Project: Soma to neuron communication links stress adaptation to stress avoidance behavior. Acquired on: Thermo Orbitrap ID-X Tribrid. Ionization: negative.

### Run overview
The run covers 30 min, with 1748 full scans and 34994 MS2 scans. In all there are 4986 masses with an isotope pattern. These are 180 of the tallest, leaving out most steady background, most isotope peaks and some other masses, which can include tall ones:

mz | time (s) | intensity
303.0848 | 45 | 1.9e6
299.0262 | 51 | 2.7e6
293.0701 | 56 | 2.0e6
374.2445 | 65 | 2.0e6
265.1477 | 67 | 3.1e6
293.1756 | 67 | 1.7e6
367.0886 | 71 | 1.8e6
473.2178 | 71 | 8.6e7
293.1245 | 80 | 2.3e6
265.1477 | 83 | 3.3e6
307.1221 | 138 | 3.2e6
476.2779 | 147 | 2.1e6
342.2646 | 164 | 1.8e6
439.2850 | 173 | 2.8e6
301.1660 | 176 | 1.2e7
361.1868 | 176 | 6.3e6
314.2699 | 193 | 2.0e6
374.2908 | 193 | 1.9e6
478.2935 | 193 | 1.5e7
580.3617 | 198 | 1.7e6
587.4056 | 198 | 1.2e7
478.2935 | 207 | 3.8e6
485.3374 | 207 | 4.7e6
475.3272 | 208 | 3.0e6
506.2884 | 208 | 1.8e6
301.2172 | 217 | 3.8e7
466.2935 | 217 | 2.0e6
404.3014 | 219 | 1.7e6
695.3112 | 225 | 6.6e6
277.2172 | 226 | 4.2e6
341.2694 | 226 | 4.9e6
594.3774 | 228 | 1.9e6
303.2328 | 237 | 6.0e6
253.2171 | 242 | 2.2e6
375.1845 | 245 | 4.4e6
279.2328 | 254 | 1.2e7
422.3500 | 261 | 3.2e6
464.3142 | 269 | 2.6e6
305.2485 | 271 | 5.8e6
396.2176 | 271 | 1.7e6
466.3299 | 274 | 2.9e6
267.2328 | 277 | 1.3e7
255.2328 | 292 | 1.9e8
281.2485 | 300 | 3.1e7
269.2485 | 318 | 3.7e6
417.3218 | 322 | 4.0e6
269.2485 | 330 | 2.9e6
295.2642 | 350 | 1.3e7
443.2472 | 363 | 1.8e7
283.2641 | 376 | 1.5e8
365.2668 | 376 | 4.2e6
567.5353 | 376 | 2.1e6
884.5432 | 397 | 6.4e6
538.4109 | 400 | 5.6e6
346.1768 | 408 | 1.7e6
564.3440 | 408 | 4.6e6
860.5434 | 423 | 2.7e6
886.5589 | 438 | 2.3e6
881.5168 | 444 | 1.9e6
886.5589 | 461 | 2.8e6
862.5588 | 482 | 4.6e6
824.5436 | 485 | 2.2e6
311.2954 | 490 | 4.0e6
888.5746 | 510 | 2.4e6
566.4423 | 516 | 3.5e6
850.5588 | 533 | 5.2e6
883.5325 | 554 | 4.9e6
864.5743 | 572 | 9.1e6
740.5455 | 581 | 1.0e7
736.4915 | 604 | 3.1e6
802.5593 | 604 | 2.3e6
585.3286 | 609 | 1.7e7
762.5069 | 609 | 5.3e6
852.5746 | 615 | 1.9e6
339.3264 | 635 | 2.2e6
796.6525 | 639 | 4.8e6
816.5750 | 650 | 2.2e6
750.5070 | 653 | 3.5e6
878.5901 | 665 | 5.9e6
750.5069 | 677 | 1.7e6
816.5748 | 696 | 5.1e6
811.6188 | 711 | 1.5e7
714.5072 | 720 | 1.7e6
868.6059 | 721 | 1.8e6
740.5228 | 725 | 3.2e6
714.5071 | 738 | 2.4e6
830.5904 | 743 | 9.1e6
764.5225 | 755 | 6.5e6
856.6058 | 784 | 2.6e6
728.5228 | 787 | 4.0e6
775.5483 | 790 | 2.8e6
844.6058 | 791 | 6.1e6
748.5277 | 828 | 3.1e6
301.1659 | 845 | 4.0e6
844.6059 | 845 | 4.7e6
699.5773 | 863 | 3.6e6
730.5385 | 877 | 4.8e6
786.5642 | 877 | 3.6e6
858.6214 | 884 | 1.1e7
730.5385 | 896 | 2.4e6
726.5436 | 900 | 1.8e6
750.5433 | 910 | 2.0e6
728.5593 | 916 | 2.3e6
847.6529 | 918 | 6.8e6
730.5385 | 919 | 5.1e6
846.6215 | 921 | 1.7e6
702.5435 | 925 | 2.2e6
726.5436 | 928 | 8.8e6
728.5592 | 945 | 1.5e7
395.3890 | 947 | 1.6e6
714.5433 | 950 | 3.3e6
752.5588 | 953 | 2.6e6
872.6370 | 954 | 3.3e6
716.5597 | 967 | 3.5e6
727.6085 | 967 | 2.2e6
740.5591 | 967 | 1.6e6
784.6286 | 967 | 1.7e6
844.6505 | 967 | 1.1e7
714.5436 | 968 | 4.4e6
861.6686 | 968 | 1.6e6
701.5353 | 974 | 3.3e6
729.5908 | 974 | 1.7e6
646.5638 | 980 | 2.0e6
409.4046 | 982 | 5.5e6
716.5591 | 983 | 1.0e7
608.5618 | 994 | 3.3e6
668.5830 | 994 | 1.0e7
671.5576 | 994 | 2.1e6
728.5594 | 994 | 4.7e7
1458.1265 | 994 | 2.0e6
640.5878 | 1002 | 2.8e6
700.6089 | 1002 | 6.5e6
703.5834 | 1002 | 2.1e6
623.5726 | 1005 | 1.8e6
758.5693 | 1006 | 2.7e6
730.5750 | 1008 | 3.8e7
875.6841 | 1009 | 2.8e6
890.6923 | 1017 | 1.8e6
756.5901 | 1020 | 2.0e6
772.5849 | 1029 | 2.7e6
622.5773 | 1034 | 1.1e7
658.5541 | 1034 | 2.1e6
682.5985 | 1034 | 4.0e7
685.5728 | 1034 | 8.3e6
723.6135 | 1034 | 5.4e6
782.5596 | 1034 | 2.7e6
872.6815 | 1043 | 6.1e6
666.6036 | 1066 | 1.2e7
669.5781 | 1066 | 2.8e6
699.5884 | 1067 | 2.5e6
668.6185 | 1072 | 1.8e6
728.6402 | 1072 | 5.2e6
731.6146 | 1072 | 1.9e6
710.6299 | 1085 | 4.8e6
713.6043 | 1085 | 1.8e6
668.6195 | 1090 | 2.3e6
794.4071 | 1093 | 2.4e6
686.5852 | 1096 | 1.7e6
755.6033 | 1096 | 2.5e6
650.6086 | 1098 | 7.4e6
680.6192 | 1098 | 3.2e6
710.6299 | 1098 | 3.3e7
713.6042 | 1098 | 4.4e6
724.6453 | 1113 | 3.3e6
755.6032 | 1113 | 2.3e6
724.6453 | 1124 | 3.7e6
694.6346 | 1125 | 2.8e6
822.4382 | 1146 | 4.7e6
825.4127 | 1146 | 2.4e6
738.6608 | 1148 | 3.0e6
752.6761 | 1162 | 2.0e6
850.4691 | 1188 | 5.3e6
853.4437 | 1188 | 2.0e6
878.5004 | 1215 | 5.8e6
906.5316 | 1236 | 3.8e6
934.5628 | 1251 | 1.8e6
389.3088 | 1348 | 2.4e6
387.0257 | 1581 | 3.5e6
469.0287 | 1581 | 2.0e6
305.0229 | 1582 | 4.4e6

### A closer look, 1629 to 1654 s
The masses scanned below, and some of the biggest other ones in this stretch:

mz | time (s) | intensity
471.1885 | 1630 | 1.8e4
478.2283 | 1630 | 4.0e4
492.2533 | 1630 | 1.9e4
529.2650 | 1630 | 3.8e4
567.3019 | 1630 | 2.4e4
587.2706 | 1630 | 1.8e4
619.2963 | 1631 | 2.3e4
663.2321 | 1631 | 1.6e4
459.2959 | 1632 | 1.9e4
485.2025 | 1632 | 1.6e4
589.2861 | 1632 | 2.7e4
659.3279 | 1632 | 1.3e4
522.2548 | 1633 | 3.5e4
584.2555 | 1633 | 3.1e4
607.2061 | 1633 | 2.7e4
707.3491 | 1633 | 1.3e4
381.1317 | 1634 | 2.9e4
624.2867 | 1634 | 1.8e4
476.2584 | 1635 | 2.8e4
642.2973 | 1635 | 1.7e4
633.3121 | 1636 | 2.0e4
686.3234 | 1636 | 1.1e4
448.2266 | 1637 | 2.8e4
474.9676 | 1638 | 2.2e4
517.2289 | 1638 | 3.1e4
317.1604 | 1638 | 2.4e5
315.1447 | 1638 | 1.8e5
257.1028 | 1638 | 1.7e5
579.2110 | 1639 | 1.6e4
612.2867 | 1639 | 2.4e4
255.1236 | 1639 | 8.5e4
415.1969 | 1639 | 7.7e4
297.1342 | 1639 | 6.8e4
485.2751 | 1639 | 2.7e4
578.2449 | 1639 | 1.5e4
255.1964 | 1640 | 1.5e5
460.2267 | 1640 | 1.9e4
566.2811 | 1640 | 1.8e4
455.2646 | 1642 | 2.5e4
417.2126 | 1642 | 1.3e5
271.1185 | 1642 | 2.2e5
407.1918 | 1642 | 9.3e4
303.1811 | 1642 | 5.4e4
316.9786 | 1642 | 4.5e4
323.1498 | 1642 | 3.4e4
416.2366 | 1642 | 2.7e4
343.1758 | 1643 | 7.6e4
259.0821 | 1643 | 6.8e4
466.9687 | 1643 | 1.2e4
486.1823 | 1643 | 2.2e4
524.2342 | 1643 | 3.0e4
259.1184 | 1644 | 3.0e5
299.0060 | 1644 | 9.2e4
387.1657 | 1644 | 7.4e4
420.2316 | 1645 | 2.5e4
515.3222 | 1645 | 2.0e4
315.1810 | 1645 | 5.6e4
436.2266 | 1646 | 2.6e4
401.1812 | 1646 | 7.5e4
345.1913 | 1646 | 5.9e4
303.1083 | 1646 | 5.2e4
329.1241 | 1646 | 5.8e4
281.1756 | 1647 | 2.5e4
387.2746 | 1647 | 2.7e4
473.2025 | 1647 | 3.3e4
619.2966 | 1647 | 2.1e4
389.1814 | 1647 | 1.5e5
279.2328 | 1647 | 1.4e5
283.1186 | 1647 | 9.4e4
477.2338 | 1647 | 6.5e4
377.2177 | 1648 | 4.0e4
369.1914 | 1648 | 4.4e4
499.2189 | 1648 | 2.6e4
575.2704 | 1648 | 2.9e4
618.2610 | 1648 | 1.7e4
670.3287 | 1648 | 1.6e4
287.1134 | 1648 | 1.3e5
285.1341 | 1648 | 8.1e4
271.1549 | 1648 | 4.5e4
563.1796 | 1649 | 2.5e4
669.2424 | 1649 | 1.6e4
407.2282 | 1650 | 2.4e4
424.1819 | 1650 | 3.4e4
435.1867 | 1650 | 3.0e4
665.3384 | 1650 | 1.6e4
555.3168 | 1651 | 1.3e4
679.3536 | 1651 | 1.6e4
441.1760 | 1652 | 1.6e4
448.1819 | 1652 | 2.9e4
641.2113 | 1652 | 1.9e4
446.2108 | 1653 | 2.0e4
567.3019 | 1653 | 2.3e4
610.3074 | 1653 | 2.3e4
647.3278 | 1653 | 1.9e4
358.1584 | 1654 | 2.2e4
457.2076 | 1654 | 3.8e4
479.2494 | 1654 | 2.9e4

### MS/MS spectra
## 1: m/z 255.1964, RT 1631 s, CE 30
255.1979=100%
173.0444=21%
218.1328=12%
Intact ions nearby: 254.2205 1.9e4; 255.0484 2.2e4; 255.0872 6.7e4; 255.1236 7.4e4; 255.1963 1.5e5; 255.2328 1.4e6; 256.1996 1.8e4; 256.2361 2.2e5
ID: Composition C15H27O3-; not identified further. This scan alone may not settle the call. The spectrum may be mixed.

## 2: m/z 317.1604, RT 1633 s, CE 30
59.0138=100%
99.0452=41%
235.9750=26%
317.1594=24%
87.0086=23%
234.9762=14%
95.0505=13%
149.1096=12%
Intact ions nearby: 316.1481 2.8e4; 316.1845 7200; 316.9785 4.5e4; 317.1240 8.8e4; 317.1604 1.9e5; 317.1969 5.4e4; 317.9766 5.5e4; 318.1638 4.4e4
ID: Ion formula probably C15H25O7-. The spectrum may be mixed.
Peaks: m/z 317.1594 C15H25O7- (precursor); m/z 99.0452 C5H7O2-; m/z 95.0505 C6H7O-; m/z 87.0086 C3H3O3-; m/z 59.0138 C2H3O2-

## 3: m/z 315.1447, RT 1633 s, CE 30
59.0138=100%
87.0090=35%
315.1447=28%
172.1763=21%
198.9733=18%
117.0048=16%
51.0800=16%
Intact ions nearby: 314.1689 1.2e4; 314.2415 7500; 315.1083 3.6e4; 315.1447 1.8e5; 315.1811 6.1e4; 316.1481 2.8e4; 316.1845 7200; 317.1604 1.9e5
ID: Composition C15H23O7-; not identified further. This scan alone may not settle the call.
Peaks: m/z 315.1447 C15H23O7- (precursor); m/z 87.0090 C3H3O3-; m/z 59.0138 C2H3O2-

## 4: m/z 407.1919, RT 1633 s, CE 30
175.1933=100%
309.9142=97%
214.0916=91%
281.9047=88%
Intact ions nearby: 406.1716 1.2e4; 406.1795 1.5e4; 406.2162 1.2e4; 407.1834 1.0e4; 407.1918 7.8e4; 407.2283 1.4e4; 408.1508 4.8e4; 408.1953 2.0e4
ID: Ion formula probably C18H31O10-. This scan alone may not settle the call. Some main peaks are unassigned, so the spectrum may be mixed.

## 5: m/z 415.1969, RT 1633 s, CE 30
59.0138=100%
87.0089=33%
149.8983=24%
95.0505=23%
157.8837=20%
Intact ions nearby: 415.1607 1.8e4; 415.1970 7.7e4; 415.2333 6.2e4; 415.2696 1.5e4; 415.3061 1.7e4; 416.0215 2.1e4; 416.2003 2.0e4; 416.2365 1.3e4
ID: Ion formula probably C20H31O9-. The spectrum may be mixed.
Peaks: m/z 95.0505 C6H7O-; m/z 87.0089 C3H3O3-; m/z 59.0138 C2H3O2-

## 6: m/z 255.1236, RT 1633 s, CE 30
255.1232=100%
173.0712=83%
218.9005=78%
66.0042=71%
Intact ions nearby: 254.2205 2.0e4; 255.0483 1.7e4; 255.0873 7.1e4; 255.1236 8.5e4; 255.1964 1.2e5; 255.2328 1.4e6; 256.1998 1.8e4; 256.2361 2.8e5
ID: Ion formula probably C13H19O5-. This scan alone may not settle the call. The spectrum may be mixed.

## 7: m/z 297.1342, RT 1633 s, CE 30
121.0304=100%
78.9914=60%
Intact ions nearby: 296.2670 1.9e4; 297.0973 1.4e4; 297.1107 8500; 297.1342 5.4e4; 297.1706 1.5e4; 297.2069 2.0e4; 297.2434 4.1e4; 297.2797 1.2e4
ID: Ion formula probably C15H21O6-. This scan alone may not settle the call. The spectrum may be mixed.
Peaks: m/z 121.0304 C7H5O2- (C8H16O4 lost)

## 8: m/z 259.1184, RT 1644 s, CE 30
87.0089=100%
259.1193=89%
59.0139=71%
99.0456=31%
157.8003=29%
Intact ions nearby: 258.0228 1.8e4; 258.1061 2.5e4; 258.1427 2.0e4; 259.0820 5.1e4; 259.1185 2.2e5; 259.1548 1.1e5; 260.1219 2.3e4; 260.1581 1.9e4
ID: Composition C12H19O6-; not identified further.
Peaks: m/z 259.1193 C12H19O6- (precursor); m/z 99.0456 C5H7O2- (C7H12O4 lost); m/z 87.0089 C3H3O3- (C9H16O3 lost); m/z 59.0139 C2H3O2-

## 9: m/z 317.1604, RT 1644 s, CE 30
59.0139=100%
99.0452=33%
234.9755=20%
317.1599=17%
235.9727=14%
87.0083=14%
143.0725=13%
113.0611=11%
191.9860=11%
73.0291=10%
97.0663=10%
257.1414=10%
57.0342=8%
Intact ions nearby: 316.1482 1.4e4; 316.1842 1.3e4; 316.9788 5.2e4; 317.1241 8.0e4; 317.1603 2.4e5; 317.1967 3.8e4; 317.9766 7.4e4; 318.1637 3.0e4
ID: Ion formula probably C15H25O7-.
Peaks: m/z 317.1599 C15H25O7- (precursor); m/z 113.0611 C6H9O2-; m/z 99.0452 C5H7O2-; m/z 97.0663 C6H9O-; m/z 87.0083 C3H3O3-; m/z 73.0291 C3H5O2-; m/z 59.0139 C2H3O2-; m/z 57.0342 C3H5O-

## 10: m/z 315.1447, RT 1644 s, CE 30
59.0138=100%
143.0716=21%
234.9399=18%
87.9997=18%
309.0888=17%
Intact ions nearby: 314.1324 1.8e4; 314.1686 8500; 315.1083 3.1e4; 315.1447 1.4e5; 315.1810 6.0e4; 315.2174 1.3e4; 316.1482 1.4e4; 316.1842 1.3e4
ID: Ion formula probably C15H23O7-. This scan alone may not settle the call.
Peaks: m/z 143.0716 C7H11O3- (C8H12O4 lost); m/z 59.0138 C2H3O2-

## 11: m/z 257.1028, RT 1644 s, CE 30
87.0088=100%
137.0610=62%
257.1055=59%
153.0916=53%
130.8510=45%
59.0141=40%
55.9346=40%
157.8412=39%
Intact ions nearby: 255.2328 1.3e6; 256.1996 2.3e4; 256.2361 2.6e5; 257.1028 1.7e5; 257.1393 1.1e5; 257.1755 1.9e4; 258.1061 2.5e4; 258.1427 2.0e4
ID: Composition C12H17O6-; not identified further.
Peaks: m/z 257.1055 C12H17O6- (precursor); m/z 153.0916 C9H13O2- (C3H4O4 lost); m/z 137.0610 C8H9O2- (C4H8O4 lost); m/z 87.0088 C3H3O3- (C9H14O3 lost); m/z 59.0141 C2H3O2- (C10H14O4 lost)

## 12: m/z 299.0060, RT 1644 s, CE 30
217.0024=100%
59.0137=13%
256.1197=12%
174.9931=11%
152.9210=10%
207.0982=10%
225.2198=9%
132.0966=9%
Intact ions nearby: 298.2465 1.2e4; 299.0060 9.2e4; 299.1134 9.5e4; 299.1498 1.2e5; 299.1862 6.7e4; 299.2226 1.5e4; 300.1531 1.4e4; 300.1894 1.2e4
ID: Candidate ion formulas, none certain: C9H4FN4O7-, score 0.11. The spectrum may be mixed.

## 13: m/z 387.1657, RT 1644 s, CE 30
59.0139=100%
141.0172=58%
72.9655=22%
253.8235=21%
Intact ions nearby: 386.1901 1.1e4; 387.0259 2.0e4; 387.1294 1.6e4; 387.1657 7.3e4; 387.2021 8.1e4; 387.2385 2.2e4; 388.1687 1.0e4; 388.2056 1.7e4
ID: Ion formula probably C18H27O9-. The spectrum may be mixed.

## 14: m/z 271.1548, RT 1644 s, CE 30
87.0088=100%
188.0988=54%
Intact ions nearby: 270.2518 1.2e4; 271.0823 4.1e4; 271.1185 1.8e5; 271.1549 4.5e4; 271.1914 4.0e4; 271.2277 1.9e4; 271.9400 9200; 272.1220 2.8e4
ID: Ion formula probably C14H23O5-. This scan alone may not settle the call. The spectrum may be mixed.
Peaks: m/z 87.0088 C3H3O3- (C11H20O2 lost)

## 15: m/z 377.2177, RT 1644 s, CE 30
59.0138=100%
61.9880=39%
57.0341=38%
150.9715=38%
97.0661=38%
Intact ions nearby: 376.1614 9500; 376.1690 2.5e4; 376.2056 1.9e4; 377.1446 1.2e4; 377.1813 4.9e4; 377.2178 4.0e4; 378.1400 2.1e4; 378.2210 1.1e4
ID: Composition C18H33O8-; not identified further.
Peaks: m/z 97.0661 C6H9O-; m/z 59.0138 C2H3O2-; m/z 57.0341 C3H5O-

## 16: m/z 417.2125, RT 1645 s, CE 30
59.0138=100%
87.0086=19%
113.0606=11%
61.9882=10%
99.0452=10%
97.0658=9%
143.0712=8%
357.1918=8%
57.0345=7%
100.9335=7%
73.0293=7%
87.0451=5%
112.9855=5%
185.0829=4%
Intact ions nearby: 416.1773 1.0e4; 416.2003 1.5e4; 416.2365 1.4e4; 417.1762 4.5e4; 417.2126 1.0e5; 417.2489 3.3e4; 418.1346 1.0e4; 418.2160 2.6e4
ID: Ion formula probably C20H33O9-.
Peaks: m/z 357.1918 C18H29O7- (C2H4O2 lost); m/z 143.0712 C7H11O3-; m/z 113.0606 C6H9O2-; m/z 99.0452 C5H7O2-; m/z 97.0658 C6H9O-; m/z 87.0451 C4H7O2-; m/z 87.0086 C3H3O3-; m/z 73.0293 C3H5O2-; m/z 59.0138 C2H3O2-; m/z 57.0345 C3H5O-

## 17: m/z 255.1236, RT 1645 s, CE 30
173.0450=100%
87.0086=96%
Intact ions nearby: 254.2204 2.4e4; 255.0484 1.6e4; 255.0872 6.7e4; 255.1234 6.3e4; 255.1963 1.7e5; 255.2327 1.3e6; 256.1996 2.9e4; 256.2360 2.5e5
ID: Ion formula probably C13H19O5-. The spectrum may be mixed.
Peaks: m/z 173.0450 C7H9O5- (C6H10 lost); m/z 87.0086 C3H3O3- (C10H16O2 lost)

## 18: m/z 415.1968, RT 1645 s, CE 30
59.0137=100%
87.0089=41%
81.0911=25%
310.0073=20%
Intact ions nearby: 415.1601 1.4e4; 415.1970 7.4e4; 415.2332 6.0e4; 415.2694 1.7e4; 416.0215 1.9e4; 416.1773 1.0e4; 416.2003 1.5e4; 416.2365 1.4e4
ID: Ion formula probably C20H31O9-. The spectrum may be mixed.
Peaks: m/z 87.0089 C3H3O3-; m/z 59.0137 C2H3O2-

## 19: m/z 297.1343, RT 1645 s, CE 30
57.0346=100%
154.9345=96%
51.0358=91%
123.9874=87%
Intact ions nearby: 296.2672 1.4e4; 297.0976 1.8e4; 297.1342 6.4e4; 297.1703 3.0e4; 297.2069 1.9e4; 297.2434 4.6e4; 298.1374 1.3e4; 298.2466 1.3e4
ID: Ion formula probably C15H21O6-. This scan alone may not settle the call. The spectrum may be mixed.

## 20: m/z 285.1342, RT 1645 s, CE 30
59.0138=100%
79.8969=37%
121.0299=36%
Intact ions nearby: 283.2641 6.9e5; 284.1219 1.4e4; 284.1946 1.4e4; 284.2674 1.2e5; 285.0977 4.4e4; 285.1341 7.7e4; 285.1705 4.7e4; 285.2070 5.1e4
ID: Ion formula probably C14H21O6-. The spectrum may be mixed.
Peaks: m/z 121.0299 C7H5O2- (C7H16O4 lost); m/z 59.0138 C2H3O2-

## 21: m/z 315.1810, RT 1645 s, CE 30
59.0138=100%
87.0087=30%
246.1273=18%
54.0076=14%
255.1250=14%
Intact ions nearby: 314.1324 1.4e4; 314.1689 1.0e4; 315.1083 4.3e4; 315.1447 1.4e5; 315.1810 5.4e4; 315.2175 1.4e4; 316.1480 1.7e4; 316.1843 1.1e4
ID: Composition C16H27O6-; not identified further.
Peaks: m/z 87.0087 C3H3O3-; m/z 59.0138 C2H3O2-

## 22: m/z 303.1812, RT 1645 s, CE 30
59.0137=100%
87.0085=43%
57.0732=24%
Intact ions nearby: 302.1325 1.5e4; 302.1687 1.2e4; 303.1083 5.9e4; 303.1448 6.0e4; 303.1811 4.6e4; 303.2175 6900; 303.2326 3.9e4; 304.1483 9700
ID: Composition C15H27O6-; not identified further.
Peaks: m/z 87.0085 C3H3O3-; m/z 59.0137 C2H3O2-

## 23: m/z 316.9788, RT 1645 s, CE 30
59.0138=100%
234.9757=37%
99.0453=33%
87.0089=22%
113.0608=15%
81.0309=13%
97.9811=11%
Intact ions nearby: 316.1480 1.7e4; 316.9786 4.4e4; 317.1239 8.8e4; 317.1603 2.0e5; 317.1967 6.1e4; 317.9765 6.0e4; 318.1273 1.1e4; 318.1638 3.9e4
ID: Likely salt cluster ion: C2H11O9Na6-. The spectrum may be mixed.

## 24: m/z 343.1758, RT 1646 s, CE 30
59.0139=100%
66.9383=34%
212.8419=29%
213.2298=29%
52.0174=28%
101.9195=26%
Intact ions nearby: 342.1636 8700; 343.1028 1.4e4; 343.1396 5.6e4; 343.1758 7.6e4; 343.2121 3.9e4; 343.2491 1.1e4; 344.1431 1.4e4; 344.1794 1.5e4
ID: Ion formula probably C17H27O7-. The spectrum may be mixed.

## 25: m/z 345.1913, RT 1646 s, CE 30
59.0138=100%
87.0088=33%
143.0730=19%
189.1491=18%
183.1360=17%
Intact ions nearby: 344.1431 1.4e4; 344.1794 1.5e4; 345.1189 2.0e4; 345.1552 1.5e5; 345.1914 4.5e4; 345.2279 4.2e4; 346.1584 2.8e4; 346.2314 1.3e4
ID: Ion formula probably C17H29O7-. The spectrum may be mixed.
Peaks: m/z 189.1491 C10H21O3- (C7H8O4 lost); m/z 87.0088 C3H3O3-; m/z 59.0138 C2H3O2-

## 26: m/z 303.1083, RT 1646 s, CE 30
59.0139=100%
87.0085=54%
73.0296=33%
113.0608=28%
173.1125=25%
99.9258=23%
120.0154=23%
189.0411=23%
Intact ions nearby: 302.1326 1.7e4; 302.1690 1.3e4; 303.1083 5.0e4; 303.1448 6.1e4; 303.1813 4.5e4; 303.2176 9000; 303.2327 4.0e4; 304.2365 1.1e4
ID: Composition C13H19O8-; not identified further.
Peaks: m/z 189.0411 C7H9O6- (C6H10O2 lost); m/z 113.0608 C6H9O2- (C7H10O6 lost); m/z 87.0085 C3H3O3-; m/z 73.0296 C3H5O2-; m/z 59.0139 C2H3O2-

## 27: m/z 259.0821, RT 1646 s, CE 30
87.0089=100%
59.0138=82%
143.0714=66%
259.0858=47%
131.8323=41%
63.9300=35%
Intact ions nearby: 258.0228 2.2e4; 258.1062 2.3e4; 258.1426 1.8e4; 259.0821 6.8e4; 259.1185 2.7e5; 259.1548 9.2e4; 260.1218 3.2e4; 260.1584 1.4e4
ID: Composition C11H15O7-; not identified further.
Possible structures for C11H16O7 [M-H]- (probability): CC(=O)OC1C(C)OC(O)(C(C)=O)C1(O)C(C)=O: 9%; CC(=O)C1(O)OC(C)C(O)(C(C)=O)C1(O)C(C)=O: 7%; C=C(CCCCOC(=O)C(O)CC(=O)O)C(=O)O: 4%; something else: 80%
Peaks: m/z 143.0714 C7H11O3- (C4H4O4 lost); m/z 87.0089 C3H3O3- (C8H12O4 lost); m/z 59.0138 C2H3O2-

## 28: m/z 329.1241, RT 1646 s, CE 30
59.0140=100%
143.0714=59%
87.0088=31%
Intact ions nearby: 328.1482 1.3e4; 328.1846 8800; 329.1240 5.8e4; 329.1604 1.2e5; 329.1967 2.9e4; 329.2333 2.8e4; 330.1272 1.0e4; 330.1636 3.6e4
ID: Ion formula probably C15H21O8-. This scan alone may not settle the call. The spectrum may be mixed.
Peaks: m/z 143.0714 C7H11O3- (C8H10O5 lost); m/z 87.0088 C3H3O3-; m/z 59.0140 C2H3O2-

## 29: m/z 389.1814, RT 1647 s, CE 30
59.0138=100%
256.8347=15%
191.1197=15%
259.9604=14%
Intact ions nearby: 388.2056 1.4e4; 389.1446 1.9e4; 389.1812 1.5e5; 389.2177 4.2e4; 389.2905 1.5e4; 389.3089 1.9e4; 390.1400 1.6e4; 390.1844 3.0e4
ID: Ion formula probably C18H29O9-.
Peaks: m/z 59.0138 C2H3O2-

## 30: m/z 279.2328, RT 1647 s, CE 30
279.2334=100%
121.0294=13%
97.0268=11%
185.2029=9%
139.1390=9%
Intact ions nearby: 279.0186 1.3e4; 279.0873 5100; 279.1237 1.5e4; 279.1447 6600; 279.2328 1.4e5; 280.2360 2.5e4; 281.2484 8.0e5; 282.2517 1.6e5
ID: Composition C18H31O2-; not identified further. This scan alone may not settle the call.

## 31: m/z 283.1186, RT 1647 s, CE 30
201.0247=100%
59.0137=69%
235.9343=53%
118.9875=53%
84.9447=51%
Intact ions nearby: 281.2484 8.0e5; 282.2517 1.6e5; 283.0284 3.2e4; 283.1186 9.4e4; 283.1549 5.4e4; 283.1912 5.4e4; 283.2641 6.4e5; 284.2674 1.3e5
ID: Ion formula probably C14H19O6-. This scan alone may not settle the call. The spectrum may be mixed.

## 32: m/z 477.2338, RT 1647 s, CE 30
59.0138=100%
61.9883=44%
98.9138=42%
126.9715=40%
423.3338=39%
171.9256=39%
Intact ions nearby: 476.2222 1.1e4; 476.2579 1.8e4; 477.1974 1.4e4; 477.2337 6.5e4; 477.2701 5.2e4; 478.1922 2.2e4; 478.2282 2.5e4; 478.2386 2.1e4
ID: Ion formula probably C22H37O11-. This scan alone may not settle the call. Some main peaks are unassigned, so the spectrum may be mixed. The spectrum may be mixed.

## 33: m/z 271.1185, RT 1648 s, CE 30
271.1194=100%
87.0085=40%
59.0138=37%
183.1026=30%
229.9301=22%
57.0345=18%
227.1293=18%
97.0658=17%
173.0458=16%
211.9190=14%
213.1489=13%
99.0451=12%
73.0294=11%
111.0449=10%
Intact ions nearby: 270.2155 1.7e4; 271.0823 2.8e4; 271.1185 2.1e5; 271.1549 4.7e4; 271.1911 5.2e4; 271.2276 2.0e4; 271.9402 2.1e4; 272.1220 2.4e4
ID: Composition C13H19O6-; not identified further.
Peaks: m/z 271.1194 C13H19O6- (precursor); m/z 227.1293 C12H19O4- (CO2 lost); m/z 183.1026 C10H15O3- (C3H4O3 lost); m/z 173.0458 C7H9O5- (C6H10O lost); m/z 111.0449 C6H7O2- (C7H12O4 lost); m/z 99.0451 C5H7O2- (C8H12O4 lost); m/z 97.0658 C6H9O- (C7H10O5 lost); m/z 87.0085 C3H3O3- (C10H16O3 lost); m/z 73.0294 C3H5O2- (C10H14O4 lost); m/z 59.0138 C2H3O2-; m/z 57.0345 C3H5O-

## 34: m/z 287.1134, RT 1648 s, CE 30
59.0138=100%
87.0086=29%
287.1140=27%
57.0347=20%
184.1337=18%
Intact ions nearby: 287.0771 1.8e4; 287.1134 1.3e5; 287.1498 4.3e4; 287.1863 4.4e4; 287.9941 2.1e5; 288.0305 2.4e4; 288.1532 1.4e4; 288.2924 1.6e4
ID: Composition C13H19O7-; not identified further.
Peaks: m/z 287.1140 C13H19O7- (precursor); m/z 87.0086 C3H3O3-; m/z 59.0138 C2H3O2-; m/z 57.0347 C3H5O-

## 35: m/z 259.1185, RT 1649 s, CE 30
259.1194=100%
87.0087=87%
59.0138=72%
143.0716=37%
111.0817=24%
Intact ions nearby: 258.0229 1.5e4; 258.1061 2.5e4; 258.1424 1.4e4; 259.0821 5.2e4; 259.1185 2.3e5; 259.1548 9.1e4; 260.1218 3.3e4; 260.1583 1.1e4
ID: Composition C12H19O6-; not identified further.
Peaks: m/z 259.1194 C12H19O6- (precursor); m/z 143.0716 C7H11O3- (C5H8O3 lost); m/z 111.0817 C7H11O- (C5H8O5 lost); m/z 87.0087 C3H3O3- (C9H16O3 lost); m/z 59.0138 C2H3O2-

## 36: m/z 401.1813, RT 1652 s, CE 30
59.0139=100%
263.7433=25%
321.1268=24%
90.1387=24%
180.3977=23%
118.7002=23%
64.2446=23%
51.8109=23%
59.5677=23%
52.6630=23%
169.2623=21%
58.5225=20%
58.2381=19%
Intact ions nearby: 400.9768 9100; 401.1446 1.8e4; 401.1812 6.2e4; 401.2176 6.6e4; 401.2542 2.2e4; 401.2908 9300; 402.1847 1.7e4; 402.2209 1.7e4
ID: Ion formula probably C19H29O9-. Some main peaks are unassigned, so the spectrum may be mixed. The spectrum may be mixed.

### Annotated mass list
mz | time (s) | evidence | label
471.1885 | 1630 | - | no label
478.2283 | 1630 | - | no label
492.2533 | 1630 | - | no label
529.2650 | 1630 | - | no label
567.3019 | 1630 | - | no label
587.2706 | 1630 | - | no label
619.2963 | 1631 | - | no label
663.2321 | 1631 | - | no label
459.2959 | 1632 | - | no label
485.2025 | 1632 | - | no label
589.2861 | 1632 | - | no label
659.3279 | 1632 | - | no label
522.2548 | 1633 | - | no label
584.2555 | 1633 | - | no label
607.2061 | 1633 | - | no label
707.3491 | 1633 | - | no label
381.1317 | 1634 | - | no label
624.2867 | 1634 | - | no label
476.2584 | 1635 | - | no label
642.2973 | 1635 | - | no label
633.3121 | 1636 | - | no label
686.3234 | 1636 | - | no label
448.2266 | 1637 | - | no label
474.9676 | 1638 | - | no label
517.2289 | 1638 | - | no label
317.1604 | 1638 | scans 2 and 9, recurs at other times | tentatively C15H25O7- (the spectrum may be mixed) (perhaps background, or a peak's tail)
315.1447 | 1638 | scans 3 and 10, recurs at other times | probably C15H23O7- (perhaps background, or a peak's tail)
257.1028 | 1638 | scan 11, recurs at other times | C12H17O6- (perhaps background, or a peak's tail)
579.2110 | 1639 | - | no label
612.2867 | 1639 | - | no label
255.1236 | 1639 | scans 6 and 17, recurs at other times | tentatively C13H19O5- (the spectrum may be mixed) (perhaps background, or a peak's tail)
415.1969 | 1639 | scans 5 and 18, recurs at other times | tentatively C20H31O9- (the spectrum may be mixed) (perhaps background, or a peak's tail)
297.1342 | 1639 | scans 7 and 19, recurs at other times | tentatively C15H21O6- (the spectrum may be mixed) (perhaps background, or a peak's tail)
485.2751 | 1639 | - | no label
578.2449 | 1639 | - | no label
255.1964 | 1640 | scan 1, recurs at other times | probably C15H27O3- (the spectrum may be mixed) (perhaps background, or a peak's tail)
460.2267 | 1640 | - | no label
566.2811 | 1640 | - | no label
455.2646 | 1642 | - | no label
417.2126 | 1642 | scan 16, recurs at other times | tentatively C20H33O9- (perhaps background, or a peak's tail)
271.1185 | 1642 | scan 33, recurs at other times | C13H19O6- (perhaps background, or a peak's tail)
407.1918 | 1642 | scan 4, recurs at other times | tentatively C18H31O10- (the spectrum may be mixed) (perhaps background, or a peak's tail)
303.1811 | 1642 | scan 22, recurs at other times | C15H27O6- (perhaps background, or a peak's tail)
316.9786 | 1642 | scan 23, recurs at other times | probably a salt cluster ion (perhaps background, or a peak's tail)
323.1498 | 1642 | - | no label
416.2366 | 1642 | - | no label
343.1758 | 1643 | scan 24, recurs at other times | tentatively C17H27O7- (the spectrum may be mixed) (perhaps background, or a peak's tail)
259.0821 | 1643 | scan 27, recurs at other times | C11H15O7- (perhaps background, or a peak's tail)
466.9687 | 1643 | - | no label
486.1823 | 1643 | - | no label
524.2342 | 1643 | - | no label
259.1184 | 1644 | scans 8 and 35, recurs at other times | C12H19O6- (perhaps background, or a peak's tail)
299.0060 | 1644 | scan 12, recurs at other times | no label (perhaps background, or a peak's tail)
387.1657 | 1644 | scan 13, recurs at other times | tentatively C18H27O9- (the spectrum may be mixed) (perhaps background, or a peak's tail)
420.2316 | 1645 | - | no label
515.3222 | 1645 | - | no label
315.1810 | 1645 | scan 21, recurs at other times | C16H27O6- (perhaps background, or a peak's tail)
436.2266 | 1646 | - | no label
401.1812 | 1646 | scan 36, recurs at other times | tentatively C19H29O9- (the spectrum may be mixed) (perhaps background, or a peak's tail)
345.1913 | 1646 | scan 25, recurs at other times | tentatively C17H29O7- (the spectrum may be mixed) (perhaps background, or a peak's tail)
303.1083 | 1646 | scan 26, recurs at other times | C13H19O8- (perhaps background, or a peak's tail)
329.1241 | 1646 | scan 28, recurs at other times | tentatively C15H21O8- (the spectrum may be mixed) (perhaps background, or a peak's tail)
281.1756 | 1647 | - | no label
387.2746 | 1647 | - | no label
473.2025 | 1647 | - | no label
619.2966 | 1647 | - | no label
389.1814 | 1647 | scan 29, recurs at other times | tentatively C18H29O9- (perhaps background, or a peak's tail)
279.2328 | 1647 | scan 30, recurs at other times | probably C18H31O2- (perhaps background, or a peak's tail)
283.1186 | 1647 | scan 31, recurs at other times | tentatively C14H19O6- (the spectrum may be mixed) (perhaps background, or a peak's tail)
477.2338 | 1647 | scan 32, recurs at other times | tentatively C22H37O11- (the spectrum may be mixed) (perhaps background, or a peak's tail)
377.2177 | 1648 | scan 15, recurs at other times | C18H33O8- (perhaps background, or a peak's tail)
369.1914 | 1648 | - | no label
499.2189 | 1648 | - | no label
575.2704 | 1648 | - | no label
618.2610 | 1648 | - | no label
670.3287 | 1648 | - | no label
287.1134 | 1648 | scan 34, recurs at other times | C13H19O7- (perhaps background, or a peak's tail)
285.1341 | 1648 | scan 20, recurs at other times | tentatively C14H21O6- (the spectrum may be mixed) (perhaps background, or a peak's tail)
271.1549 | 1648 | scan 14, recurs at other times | tentatively C14H23O5- (the spectrum may be mixed) (perhaps background, or a peak's tail)
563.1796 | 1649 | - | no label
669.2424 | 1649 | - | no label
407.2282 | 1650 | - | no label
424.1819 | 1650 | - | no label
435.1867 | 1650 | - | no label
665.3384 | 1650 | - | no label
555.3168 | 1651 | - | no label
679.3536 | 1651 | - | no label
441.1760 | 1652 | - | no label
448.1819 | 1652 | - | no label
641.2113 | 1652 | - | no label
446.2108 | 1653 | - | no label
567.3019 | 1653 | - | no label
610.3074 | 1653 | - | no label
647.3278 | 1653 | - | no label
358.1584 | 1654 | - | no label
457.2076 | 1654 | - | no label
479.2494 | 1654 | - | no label